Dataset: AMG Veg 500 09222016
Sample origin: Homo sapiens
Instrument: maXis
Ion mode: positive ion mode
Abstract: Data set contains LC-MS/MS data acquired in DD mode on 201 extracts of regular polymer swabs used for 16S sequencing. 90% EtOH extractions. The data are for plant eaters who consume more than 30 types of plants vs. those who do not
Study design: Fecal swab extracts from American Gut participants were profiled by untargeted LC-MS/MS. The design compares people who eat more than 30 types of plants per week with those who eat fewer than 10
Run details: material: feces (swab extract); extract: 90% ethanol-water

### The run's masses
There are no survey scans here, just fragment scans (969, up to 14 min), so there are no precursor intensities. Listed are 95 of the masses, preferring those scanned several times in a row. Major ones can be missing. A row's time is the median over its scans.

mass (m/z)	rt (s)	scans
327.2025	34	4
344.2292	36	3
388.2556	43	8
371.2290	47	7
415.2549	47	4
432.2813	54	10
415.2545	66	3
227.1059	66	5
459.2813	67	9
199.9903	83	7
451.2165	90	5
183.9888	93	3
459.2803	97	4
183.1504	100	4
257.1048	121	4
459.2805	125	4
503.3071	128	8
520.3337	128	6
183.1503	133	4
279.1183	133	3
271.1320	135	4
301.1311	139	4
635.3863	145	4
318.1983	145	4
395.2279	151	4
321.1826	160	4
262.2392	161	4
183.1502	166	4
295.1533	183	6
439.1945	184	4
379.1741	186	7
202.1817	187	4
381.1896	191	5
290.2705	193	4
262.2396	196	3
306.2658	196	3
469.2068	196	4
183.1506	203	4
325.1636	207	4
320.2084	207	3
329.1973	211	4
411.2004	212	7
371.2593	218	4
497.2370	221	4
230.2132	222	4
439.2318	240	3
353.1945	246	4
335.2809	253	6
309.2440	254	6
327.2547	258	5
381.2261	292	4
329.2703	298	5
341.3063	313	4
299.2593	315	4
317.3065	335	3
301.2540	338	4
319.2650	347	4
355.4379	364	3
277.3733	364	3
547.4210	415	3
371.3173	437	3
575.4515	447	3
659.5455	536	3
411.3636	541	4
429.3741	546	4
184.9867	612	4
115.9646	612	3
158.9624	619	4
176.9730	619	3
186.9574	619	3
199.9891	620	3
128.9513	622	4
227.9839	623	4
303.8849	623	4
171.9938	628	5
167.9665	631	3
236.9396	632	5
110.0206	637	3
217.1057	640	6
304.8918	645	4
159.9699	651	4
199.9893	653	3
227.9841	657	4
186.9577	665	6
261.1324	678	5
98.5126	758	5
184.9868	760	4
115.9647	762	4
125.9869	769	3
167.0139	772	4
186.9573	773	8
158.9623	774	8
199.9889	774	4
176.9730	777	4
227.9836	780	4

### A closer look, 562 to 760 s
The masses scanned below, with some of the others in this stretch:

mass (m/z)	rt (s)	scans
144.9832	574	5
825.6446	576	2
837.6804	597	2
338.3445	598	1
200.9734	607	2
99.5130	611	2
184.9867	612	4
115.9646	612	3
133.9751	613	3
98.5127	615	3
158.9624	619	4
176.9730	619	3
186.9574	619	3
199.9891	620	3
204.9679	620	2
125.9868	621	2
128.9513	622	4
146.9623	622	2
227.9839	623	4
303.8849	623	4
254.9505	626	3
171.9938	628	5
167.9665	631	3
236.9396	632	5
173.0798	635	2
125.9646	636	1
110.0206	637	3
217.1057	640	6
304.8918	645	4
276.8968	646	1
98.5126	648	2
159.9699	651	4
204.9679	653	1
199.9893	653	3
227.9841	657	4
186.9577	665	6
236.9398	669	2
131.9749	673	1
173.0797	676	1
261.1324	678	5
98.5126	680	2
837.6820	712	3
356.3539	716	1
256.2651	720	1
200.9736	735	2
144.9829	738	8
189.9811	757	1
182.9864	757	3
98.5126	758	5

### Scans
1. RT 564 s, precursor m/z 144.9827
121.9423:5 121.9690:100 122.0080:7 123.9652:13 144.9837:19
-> Reads as inorganic or metal-containing ion. A better scan would help confirm this. Estimated probability 0.58.

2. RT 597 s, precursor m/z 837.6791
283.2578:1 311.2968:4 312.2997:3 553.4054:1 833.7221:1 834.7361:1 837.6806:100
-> Peaks explained: 553.4054 C30H58NaO7+, 311.2968 C20H39O2+. Best ion formula, uncertain: C48H94NaO9+.

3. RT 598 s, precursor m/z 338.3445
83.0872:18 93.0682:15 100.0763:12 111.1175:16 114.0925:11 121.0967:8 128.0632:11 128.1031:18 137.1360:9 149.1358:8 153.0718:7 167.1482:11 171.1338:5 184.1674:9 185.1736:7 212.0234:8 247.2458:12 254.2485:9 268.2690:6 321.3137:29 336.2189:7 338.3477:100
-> Fragments with one fitting formula: 121.0967 C4H13N2O2+, 114.0925 C6H12NO+, 111.1175 C8H15+.

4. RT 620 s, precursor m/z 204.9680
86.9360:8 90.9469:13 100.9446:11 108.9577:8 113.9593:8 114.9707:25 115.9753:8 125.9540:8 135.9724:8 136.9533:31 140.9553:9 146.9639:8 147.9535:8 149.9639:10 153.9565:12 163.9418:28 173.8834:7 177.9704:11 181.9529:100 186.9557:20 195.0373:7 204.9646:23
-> Reads as inorganic or metal-containing ion. A better scan would help confirm this. Estimated probability 0.78.

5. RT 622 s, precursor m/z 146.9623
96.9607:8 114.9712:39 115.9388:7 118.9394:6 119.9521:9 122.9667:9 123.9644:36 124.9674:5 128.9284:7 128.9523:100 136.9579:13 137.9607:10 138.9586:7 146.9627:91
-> Reads as inorganic or metal-containing ion. Estimated probability 0.80.

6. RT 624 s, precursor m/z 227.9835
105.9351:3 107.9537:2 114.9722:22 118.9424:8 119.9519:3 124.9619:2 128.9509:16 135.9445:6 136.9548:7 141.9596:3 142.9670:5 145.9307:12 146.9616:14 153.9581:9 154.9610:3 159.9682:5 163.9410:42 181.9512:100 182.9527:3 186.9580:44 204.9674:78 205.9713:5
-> Reads as inorganic or metal-containing ion. Estimated probability 0.80.

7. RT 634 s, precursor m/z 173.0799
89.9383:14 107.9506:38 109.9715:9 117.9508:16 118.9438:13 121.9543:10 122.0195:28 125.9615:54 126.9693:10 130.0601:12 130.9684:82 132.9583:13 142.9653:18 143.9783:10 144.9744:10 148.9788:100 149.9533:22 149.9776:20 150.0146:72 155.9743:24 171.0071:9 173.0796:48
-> Best ion formula, uncertain: C8H13O4+. This spectrum alone may not be enough to confirm it. Some main peaks are unassigned, so the spectrum may be mixed.

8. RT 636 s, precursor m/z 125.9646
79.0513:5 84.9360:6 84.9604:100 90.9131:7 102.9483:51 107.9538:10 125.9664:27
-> Reads as inorganic or metal-containing ion. Estimated probability 0.80.

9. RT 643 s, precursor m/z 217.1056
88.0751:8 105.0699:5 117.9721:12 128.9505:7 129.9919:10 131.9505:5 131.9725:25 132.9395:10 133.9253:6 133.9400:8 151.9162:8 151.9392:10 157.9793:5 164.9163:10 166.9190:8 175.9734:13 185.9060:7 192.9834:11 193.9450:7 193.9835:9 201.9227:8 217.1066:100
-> Fragments with one fitting formula: 105.0699 C8H9+, 88.0751 C4H10NO+.

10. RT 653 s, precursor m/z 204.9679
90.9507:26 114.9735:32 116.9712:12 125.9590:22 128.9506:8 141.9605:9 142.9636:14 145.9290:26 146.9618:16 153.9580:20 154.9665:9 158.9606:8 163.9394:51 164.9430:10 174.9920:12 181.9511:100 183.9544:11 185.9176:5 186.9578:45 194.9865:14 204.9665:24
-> Reads as inorganic or metal-containing ion. Estimated probability 0.80.

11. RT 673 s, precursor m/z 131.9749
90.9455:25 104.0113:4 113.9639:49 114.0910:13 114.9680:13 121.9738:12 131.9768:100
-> Reads as inorganic or metal-containing ion. Estimated probability 0.80.

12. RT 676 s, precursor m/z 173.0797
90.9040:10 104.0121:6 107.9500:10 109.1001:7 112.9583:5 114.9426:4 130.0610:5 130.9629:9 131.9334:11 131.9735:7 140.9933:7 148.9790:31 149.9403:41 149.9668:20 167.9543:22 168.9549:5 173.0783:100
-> Reads as inorganic or metal-containing ion. A better scan would help confirm this. Estimated probability 0.61.

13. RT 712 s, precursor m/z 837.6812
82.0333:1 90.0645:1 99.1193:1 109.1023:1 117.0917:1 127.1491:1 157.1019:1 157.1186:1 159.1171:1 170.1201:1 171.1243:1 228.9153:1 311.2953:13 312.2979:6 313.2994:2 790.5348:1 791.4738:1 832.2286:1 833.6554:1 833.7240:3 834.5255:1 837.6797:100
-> Fragments with one fitting formula: 159.1171 C12H15+, 157.1019 C12H13+, 127.1491 C9H19+, 109.1023 C8H13+.

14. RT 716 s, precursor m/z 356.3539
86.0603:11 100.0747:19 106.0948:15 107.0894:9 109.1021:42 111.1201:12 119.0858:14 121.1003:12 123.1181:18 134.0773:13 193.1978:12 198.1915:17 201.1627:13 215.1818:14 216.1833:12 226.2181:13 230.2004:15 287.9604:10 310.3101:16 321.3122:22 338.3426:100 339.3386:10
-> Composition C22H46NO2+; not identified further. Estimated probability 0.98.

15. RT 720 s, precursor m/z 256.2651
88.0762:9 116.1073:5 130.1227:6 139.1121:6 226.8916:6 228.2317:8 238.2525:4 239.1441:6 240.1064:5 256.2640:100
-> Fragments: 228.2317 C14H30NO+, 88.0762 C4H10NO+. Best ion formula, uncertain: C16H34NO+. Estimated probability 0.85.
Ranked candidates for C16H33NO [M+H]+:
- N-nonylheptanamide, CCCCCCCCCNC(=O)CCCCCC, p=20%
- N-(7-methyloctyl)heptanamide, CCCCCCC(=O)NCCCCCCC(C)C, p=8%
- Palmitamide, CCCCCCCCCCCCCCCC(N)=O, p=3%
- none of these, p=69%

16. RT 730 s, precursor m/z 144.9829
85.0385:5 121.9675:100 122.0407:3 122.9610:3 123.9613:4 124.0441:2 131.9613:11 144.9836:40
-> Reads as inorganic or metal-containing ion. Estimated probability 0.80.

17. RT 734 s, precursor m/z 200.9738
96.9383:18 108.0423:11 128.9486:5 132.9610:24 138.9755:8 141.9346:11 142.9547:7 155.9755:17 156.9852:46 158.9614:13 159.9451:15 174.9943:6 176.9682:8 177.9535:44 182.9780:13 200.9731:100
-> Reads as inorganic or metal-containing ion. A better scan would help confirm this. Estimated probability 0.72.

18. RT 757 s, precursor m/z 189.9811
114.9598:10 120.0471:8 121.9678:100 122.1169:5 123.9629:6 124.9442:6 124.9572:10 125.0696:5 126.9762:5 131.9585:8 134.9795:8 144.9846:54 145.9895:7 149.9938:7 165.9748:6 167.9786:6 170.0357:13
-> Reads as inorganic or metal-containing ion. Estimated probability 0.80.

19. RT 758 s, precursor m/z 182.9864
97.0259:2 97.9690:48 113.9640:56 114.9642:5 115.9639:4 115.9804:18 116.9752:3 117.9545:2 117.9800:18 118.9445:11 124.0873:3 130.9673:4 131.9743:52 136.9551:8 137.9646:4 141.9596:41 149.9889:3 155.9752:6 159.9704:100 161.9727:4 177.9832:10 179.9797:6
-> Reads as inorganic or metal-containing ion. Estimated probability 0.80.

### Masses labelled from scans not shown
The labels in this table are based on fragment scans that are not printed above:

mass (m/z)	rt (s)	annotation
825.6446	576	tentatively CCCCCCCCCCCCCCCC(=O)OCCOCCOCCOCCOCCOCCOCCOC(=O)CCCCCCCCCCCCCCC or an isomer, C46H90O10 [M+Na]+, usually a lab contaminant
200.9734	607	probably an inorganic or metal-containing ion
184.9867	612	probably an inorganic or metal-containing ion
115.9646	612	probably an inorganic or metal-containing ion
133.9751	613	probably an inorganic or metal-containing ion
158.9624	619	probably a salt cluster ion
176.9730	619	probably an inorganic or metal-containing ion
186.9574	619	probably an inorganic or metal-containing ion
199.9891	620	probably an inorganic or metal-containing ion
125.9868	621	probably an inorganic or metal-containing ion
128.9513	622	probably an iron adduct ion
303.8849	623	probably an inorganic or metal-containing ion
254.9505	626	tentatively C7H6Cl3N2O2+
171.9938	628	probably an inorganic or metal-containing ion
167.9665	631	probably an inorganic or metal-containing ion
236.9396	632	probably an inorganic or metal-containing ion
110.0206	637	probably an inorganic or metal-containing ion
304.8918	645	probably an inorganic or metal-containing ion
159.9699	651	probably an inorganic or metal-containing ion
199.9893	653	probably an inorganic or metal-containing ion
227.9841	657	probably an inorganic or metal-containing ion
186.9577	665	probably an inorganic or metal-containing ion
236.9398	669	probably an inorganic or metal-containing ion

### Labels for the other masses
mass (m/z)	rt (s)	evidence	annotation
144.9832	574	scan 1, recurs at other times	probably an inorganic or metal-containing ion (perhaps background, or a peak's tail)
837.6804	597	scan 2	tentatively C48H94NaO9+
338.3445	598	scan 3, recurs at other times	no label (perhaps background, or a peak's tail)
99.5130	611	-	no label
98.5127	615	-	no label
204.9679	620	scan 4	probably an inorganic or metal-containing ion
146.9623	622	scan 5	probably an inorganic or metal-containing ion
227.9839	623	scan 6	probably an inorganic or metal-containing ion
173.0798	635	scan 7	tentatively C8H13O4+ (the spectrum may be mixed)
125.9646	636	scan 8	probably an inorganic or metal-containing ion
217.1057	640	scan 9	no label
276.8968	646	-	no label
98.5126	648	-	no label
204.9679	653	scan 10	probably an inorganic or metal-containing ion
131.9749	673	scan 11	probably an inorganic or metal-containing ion
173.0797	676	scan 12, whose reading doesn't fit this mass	no label
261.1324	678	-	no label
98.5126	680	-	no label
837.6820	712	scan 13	no label
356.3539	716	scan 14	C22H46NO2+
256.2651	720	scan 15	tentatively C16H34NO+
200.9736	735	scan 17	probably an inorganic or metal-containing ion
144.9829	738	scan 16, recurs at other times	probably an inorganic or metal-containing ion (perhaps background, or a peak's tail)
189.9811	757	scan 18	probably an inorganic or metal-containing ion
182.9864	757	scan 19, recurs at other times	probably an inorganic or metal-containing ion (perhaps background, or a peak's tail)
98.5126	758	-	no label